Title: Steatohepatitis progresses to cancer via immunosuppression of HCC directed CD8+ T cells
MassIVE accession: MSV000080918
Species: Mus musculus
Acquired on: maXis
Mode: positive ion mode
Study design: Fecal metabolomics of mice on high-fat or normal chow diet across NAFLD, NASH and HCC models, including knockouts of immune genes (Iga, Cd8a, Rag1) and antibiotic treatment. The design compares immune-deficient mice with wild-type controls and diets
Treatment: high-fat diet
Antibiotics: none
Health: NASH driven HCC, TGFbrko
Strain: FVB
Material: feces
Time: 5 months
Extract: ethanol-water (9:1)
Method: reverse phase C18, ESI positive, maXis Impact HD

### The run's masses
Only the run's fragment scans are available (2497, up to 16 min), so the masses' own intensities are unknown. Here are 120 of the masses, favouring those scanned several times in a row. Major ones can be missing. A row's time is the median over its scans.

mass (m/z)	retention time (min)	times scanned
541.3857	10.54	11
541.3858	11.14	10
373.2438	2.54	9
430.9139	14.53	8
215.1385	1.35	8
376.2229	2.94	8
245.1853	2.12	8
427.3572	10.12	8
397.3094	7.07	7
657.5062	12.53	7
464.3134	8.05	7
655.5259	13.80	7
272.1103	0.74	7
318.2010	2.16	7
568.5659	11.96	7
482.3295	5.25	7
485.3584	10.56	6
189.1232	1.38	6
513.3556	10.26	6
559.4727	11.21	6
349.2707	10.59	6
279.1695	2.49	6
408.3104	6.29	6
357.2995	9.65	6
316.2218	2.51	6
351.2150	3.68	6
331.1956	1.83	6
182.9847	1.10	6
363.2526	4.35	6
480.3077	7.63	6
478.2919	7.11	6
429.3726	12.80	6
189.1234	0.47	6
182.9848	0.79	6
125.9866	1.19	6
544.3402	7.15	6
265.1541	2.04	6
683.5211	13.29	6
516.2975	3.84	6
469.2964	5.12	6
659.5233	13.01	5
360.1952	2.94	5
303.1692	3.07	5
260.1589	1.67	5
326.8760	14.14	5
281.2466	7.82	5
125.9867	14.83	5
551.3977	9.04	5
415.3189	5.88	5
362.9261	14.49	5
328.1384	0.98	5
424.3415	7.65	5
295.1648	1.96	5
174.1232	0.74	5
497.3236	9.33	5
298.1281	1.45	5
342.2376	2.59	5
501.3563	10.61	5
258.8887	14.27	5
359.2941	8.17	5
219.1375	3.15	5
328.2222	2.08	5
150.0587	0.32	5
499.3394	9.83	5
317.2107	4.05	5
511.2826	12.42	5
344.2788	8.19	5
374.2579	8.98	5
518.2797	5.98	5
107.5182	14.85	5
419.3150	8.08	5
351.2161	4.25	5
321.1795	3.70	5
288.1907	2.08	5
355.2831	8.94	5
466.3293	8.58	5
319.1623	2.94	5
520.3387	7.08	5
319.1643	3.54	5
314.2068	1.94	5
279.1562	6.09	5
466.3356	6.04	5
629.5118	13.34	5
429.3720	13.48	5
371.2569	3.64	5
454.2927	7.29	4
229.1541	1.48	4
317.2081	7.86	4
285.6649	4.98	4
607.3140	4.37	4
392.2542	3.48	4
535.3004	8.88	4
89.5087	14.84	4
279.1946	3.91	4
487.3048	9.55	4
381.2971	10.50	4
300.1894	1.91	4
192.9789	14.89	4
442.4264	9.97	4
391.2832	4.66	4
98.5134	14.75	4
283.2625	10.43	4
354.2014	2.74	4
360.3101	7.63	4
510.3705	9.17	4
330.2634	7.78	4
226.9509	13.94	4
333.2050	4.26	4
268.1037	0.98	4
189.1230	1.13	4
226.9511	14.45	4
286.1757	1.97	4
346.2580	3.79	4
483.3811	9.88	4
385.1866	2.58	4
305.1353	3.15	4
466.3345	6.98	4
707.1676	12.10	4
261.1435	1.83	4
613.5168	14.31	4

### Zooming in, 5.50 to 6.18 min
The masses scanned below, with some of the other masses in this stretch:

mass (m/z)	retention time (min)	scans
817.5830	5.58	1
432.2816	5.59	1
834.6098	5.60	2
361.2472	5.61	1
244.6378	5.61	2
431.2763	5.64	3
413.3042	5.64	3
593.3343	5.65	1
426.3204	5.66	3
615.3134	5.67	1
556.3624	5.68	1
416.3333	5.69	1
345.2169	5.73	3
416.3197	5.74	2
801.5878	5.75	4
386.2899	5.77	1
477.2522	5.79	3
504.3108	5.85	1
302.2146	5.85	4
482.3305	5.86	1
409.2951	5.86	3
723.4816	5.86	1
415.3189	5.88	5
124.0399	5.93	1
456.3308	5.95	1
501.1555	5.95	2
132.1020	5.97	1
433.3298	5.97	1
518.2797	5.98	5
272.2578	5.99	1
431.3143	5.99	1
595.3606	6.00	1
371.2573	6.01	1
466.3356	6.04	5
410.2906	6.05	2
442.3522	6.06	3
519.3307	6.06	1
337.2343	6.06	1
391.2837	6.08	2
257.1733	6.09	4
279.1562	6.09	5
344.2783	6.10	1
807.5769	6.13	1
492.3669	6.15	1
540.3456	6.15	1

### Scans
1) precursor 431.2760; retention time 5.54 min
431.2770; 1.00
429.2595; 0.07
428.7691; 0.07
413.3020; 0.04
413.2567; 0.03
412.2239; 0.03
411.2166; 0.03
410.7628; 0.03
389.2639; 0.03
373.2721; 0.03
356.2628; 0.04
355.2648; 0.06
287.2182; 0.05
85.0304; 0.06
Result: Tentative composition C24H40NaO5+.

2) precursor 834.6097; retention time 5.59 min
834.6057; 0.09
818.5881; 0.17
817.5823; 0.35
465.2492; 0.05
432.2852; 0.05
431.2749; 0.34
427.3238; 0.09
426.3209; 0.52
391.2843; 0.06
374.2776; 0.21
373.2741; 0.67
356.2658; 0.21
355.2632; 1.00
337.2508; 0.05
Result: Composition C48H84NO10+; not identified further.
Peaks: 834.6057 C48H84NO10+ precursor; 817.5823 C48H81O10+ (NH3 lost); 465.2492 C25H37O8+; 431.2749 C33H35+; 426.3209 C24H44NO5+; 391.2843 C24H39O4+; 373.2741 C24H37O3+; 355.2632 C24H35O2+; 337.2508 C24H33O+

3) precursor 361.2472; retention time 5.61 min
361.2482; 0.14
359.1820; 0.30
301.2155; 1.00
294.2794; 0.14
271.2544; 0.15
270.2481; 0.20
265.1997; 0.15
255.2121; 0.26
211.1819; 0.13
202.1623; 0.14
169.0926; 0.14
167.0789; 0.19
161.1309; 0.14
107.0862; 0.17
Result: By mass alone: 107.0862 C8H11+. Formula candidates: C21H33N2O3+, score 0.14. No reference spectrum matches.

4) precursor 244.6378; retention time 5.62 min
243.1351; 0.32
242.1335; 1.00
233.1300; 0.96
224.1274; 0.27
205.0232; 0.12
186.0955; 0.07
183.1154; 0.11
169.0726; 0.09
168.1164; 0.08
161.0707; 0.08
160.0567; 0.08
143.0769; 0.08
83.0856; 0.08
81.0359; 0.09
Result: No confident formula. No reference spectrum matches.

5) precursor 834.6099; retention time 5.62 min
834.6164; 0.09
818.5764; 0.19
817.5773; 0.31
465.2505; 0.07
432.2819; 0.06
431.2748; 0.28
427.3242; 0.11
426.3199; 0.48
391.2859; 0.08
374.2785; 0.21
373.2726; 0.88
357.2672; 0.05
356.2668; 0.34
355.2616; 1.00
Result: Composition C48H84NO10+; not identified further.
Peaks: 834.6164 C48H84NO10+ precursor; 818.5764 C47H80NO10+ (CH4 lost); 465.2505 C25H37O8+; 431.2748 C33H35+; 426.3199 C24H44NO5+; 391.2859 C24H39O4+; 373.2726 C24H37O3+; 355.2616 C24H35O2+

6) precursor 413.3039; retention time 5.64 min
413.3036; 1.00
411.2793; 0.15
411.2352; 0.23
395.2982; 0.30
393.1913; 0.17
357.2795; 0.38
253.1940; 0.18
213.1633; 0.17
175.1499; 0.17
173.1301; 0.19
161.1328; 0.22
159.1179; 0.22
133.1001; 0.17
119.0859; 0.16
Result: Composition C27H41O3+; not identified further.

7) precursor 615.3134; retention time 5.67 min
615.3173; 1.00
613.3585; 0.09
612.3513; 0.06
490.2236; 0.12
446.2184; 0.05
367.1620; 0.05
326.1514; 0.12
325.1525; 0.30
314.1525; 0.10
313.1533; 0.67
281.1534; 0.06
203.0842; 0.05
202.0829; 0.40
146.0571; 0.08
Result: Ion C33H44N4NaO6+, likely [M+Na]+ of C33H44N4O6; structure open. Likely class: Tetrapyrroles and derivatives.
Peaks: 615.3173 C33H44N4NaO6+ precursor; 281.1534 C19H21O2+
Possible structures for C33H44N4O6 [M+Na]+ (probability): Urobilinogen, CCC1=C(C)C(Cc2[nH]c(Cc3[nH]c(CC4NC(=O)C(C)=C4CC)c(C)c3CCC(=O)O)c(CCC(=O)O)c2C)NC1=O (0.47); other (0.53)

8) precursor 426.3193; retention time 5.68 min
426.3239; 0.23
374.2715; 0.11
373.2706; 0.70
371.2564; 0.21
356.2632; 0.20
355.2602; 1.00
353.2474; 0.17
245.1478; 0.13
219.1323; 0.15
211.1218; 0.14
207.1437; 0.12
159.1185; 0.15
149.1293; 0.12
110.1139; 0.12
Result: Tentative composition C24H44NO5+.

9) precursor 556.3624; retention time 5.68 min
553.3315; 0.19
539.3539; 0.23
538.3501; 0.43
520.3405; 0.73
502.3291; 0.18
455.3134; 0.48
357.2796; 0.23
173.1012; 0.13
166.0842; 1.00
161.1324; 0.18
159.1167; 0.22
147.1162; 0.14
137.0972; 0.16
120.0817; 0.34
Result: Composition C33H50NO6+; not identified further.
Peaks: 538.3501 C33H48NO5+ (H2O lost); 520.3405 C33H46NO4+ (2 H2O lost); 455.3134 C29H43O4+ (C4H7NO2 lost); 357.2796 C24H37O2+ (C9H13NO4 lost); 161.1324 C12H17+; 159.1167 C12H15+; 147.1162 C11H15+; 137.0972 C9H13O+; 120.0817 C8H10N+

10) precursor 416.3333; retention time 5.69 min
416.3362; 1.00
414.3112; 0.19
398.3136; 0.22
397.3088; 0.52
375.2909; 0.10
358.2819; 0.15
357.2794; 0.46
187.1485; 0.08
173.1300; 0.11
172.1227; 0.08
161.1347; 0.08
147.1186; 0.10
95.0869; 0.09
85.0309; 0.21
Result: No confident formula. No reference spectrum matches.

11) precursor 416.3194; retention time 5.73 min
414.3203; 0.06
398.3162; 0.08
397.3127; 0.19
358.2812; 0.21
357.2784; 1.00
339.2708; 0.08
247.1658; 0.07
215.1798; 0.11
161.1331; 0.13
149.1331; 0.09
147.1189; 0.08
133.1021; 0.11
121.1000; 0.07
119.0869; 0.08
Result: By mass alone: 161.1331 C12H17+, 149.1331 C11H17+, 133.1021 C10H13+. No confident formula. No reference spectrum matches.

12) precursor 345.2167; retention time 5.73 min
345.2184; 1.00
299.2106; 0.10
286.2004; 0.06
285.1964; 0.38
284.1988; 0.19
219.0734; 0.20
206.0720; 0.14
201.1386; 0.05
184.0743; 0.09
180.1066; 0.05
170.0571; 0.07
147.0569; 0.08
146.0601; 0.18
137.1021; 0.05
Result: Tentative composition C20H29N2O3+.

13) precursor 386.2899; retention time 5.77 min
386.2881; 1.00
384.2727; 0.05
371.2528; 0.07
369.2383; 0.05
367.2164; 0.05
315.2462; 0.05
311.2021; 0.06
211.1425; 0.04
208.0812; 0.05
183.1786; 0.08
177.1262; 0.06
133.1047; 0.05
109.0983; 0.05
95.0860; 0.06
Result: Composition C21H40NO5+; not identified further. A better scan would help confirm this.

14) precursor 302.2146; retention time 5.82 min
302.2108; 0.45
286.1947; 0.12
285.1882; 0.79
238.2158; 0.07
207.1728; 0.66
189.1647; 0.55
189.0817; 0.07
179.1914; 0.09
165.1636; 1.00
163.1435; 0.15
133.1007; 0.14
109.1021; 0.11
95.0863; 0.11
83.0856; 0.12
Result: Composition C16H32NO2S+; not identified further.
Peaks: 285.1882 C16H29O2S+ (NH3 lost); 238.2158 C15H28NO+ (CH4OS lost); 189.1647 C14H21+; 165.1636 C12H21+ (C4H11NO2S lost); 133.1007 C10H13+; 109.1021 C8H13+ (C8H19NO2S lost); 95.0863 C7H11+; 83.0856 C6H11+

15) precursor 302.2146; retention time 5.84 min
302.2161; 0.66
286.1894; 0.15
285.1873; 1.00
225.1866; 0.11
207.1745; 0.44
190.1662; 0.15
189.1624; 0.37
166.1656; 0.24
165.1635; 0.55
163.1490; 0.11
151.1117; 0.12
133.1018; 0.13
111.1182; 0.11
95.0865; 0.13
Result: Composition C16H32NO2S+; not identified further.
Peaks: 302.2161 C16H32NO2S+ precursor; 285.1873 C16H29O2S+ (NH3 lost); 207.1745 C14H23O+; 165.1635 C12H21+ (C4H11NO2S lost); 163.1490 C12H19+; 151.1117 C10H15O+; 133.1018 C10H13+; 95.0865 C7H11+

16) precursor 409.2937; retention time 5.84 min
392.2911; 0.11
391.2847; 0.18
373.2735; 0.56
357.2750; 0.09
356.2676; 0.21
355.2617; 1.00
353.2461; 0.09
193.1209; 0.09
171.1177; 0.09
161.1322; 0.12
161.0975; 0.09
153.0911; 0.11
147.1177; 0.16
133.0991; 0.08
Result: [M+H]+ of C24H40O5; probably Muricholic acid, CC(CCC(=O)O)C1CCC2C3C(O)C(O)C4CC(O)CCC4(C)C3CCC12C or a near isomer.
Peaks: 392.2911 C24H40O4+•; 391.2847 C24H39O4+ (H2O lost); 373.2735 C24H37O3+ (2 H2O lost); 355.2617 C24H35O2+ (3 H2O lost); 171.1177 C13H15+; 161.1322 C12H17+; 153.0911 C9H13O2+; 147.1177 C11H15+
Possible structures for C24H40O5 [M+H]+ (probability): Muricholic acid, CC(CCC(=O)O)C1CCC2C3C(O)C(O)C4CC(O)CCC4(C)C3CCC12C (0.17); 3alpha,11beta,12beta-Trihydroxy-5beta-cholan-24-oic Acid, CC(CCC(=O)O)C1CCC2C3CCC4CC(O)CCC4(C)C3C(O)C(O)C12C (0.04); 3beta,5alpha,6beta-Trihydroxycholan-24-oic Acid, CC(CCC(=O)O)C1CCC2C3CC(O)C4(O)CC(O)CCC4(C)C3CCC12C (0.03); other (0.76)

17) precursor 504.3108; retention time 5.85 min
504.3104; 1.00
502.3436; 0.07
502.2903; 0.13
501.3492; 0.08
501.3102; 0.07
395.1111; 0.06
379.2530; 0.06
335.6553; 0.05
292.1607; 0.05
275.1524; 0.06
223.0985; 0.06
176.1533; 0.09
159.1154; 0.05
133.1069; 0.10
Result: Composition C27H47NNaO4S+; not identified further. Another ion of the same compound would help confirm this.

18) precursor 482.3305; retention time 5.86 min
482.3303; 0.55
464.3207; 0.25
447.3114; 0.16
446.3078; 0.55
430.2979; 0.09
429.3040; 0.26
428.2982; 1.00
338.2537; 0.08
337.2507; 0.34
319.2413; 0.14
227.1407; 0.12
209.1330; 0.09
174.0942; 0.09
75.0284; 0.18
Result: Tentatively CSCCNC(=O)CCC(C)C1CCC2C3C(O)CC4CC(O)CCC4(C)C3CC(O)C12C or a related isomer (C27H47NO4S, [M+H]+). Likely class: Steroids and steroid derivatives.
Peaks: 482.3303 C27H48NO4S+ precursor; 464.3207 C27H46NO3S+ (H2O lost); 446.3078 C27H44NO2S+ (2 H2O lost); 430.2979 C23H44NO4S+ (C4H4 lost); 428.2982 C27H42NOS+ (3 H2O lost); 319.2413 C24H31+; 209.1330 C16H17+; 174.0942 C8H16NOS+
Possible structures for C27H47NO4S [M+H]+ (probability): CSCCNC(=O)CCC(C)C1CCC2C3C(O)CC4CC(O)CCC4(C)C3CC(O)C12C (0.41); CSCCNC(=O)CCC(C)C1CCC2C3C(O)C(O)C4CC(O)CCC4(C)C3CCC12C (0.12); other (0.47)

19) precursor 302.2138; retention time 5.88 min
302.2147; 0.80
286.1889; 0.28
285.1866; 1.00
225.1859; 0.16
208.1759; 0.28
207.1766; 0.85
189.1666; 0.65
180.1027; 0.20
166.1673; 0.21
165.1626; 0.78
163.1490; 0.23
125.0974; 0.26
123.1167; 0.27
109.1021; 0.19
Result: Tentative composition C16H32NO2S+. A better scan would help confirm this.

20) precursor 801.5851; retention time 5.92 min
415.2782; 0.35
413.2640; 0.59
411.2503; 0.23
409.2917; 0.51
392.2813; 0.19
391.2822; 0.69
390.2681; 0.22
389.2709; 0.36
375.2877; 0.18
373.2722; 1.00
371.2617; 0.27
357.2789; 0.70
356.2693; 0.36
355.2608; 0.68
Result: No confident formula. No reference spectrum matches.

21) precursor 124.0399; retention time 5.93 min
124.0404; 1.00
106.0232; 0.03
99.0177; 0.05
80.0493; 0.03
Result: Tentative composition C6H6NO2+. A better scan would help confirm this.

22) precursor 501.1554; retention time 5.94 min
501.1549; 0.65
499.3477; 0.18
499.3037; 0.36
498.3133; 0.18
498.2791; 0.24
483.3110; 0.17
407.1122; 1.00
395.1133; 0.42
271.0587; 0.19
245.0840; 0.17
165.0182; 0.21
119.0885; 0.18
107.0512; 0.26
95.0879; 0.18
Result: Tentative composition C29H25O8+. A better scan would help confirm this.

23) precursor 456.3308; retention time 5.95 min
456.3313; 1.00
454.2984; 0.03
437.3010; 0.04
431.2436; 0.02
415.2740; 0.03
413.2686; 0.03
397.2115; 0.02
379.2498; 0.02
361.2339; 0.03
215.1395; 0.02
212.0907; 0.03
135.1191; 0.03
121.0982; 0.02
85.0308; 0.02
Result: Tentative composition C25H46NO6+. A better scan would help confirm this.

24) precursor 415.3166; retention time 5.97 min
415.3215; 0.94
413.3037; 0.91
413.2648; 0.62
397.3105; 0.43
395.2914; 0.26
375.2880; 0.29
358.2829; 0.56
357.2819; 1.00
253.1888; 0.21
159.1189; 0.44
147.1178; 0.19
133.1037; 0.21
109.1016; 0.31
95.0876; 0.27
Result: By mass alone: 147.1178 C11H15+, 109.1016 C8H13+. No confident formula. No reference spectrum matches.

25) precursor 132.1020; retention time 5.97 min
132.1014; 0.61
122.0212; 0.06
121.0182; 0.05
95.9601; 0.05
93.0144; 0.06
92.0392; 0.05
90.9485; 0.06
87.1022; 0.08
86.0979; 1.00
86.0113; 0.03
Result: Composition C6H14NO2+; not identified further. A better scan would help confirm this.

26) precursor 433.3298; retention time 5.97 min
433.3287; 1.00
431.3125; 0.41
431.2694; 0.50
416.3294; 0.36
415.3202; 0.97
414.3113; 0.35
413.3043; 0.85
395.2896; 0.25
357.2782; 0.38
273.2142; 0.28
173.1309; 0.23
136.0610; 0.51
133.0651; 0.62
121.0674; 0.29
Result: Tentative composition C27H45O4+.

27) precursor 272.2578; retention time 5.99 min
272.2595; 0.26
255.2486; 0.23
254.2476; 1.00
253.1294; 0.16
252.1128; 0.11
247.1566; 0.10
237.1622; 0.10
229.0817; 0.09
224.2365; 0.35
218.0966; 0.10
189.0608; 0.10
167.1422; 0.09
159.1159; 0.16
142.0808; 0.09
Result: Composition C16H34NO2+; not identified further.
Peaks: 272.2595 C16H34NO2+ precursor; 254.2476 C16H32NO+ (H2O lost); 224.2365 C15H30N+ (CH4O2 lost)

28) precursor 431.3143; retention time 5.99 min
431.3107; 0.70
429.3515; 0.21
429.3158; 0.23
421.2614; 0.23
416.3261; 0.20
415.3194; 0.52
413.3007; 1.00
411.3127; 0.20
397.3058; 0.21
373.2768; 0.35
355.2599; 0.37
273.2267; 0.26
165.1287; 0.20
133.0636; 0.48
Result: No confident formula. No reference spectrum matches.

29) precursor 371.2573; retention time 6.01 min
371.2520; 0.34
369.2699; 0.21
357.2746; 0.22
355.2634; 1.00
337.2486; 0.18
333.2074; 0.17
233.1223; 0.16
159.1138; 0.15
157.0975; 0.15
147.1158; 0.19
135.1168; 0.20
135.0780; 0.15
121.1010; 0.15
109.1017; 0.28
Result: Composition C24H35O3+; not identified further. Some main peaks are unassigned, so the spectrum may be mixed.

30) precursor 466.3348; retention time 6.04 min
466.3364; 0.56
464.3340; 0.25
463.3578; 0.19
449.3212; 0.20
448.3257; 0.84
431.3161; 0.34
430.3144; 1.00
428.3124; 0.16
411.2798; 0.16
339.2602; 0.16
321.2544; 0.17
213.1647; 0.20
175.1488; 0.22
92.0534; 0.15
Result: Tentative composition C27H48NO3S+.
Peaks: 466.3364 C27H48NO3S+ precursor; 448.3257 C27H46NO2S+ (H2O lost); 430.3144 C27H44NOS+ (2 H2O lost); 411.2798 C23H41NO3S+•; 213.1647 C16H21+; 175.1488 C13H19+; 92.0534 C3H10NS+
Possible structures for C27H47NO3S [M+H]+ (probability): CSCCNC(=O)CCC(C)C1CCC2C3C(O)CC4CC(O)CCC4(C)C3CCC12C (0.06); CSCCNC(=O)CCC(C)C1CCC2C3CCC4CC(O)CCC4(C)C3CC(O)C12C (0.06); other (0.88)

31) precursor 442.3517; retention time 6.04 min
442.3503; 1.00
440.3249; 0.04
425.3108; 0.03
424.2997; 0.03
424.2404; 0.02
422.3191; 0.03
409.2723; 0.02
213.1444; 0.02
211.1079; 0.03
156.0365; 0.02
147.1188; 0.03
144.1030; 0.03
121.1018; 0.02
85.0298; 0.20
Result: Level 3: CAR 18:1;O | C25H47NO5 | [M+H]+.
Peaks: 442.3503 C25H48NO5+ precursor; 144.1030 C7H14NO2+; 121.1018 C9H13+

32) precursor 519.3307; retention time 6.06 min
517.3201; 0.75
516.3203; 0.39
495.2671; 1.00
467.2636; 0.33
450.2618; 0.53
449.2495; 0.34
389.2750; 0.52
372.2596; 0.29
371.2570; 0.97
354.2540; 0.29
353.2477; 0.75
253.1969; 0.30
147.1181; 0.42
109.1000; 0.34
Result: Tentative composition C30H47O7+.

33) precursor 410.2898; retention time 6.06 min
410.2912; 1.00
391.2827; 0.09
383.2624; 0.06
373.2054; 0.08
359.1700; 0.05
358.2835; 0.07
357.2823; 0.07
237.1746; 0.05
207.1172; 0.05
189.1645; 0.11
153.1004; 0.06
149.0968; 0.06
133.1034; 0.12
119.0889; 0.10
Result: Tentative composition C23H40NO5+. A better scan would help confirm this.

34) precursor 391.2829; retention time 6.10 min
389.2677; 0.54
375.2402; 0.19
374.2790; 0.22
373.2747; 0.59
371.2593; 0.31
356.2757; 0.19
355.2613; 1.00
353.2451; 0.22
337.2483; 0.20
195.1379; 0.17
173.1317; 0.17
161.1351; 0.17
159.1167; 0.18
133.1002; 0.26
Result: Losses from the precursor: H2O to 373.2747, 2 H2O to 355.2613. By mass alone: 159.1167 C12H15+. No confident formula. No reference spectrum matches.

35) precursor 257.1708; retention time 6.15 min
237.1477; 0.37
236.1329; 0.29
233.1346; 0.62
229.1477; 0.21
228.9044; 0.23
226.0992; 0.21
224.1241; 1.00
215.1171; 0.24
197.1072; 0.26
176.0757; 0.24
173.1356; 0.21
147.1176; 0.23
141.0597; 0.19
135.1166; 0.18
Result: No confident formula. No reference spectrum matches.

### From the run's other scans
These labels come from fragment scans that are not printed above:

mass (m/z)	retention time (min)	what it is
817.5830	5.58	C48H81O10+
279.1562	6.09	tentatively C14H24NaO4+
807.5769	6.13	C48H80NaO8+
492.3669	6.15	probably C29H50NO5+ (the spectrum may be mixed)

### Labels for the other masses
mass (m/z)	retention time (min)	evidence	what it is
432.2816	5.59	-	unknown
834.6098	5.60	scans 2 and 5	C48H84NO10+
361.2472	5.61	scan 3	unknown
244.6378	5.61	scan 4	unknown
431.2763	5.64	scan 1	tentatively C24H40NaO5+
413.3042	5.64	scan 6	probably C27H41O3+
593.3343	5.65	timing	probably [M+H]+ of the molecule that gives 615.3134 (C33H44N4O6)
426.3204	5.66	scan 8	tentatively C24H44NO5+
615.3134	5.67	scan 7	probably C33H44N4O6 [M+Na]+
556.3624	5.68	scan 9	C33H50NO6+
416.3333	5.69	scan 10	unknown
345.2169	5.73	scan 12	tentatively C20H29N2O3+
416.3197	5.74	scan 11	unknown
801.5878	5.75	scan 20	unknown
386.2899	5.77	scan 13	probably C21H40NO5+
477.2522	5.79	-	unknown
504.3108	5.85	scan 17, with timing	probably [M+Na]+ of the molecule that gives 482.3305 (C27H47NO4S)
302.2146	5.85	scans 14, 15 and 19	C16H32NO2S+
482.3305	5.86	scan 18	tentatively CSCCNC(=O)CCC(C)C1CCC2C3C(O)CC4CC(O)CCC4(C)C3CC(O)C12C or an isomer, C27H47NO4S [M+H]+
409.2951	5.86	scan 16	likely Muricholic acid or an isomer, C24H40O5 [M+H]+
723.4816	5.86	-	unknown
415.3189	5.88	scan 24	unknown
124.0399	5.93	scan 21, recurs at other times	tentatively C6H6NO2+ (perhaps background, or a peak's tail)
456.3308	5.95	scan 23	tentatively C25H46NO6+
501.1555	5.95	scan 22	tentatively C29H25O8+
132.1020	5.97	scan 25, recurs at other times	probably C6H14NO2+ (perhaps background, or a peak's tail)
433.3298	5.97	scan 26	tentatively C27H45O4+
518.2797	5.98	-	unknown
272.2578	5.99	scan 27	C16H34NO2+
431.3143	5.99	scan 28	unknown
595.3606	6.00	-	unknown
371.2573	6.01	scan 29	probably C24H35O3+ (the spectrum may be mixed)
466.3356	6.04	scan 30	tentatively C27H48NO3S+
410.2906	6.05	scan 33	tentatively C23H40NO5+
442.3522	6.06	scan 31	CAR 18:1;O, C25H47NO5 [M+H]+
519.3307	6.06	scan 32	tentatively C30H47O7+
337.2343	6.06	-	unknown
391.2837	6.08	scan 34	unknown
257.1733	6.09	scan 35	unknown
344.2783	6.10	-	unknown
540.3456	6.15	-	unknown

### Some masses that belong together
- At 5.67 min, 2 masses probably come from one molecule, C33H44N4O6: 615.3134 [M+Na]+ and 593.3343 [M+H]+.
- At 5.86 min, 2 masses probably come from one molecule, tentatively CSCCNC(=O)CCC(C)C1CCC2C3C(O)CC4CC(O)CCC4(C)C3CC(O)C12C or an isomer (C27H47NO4S): 482.3305 [M+H]+ and 504.3108 [M+Na]+.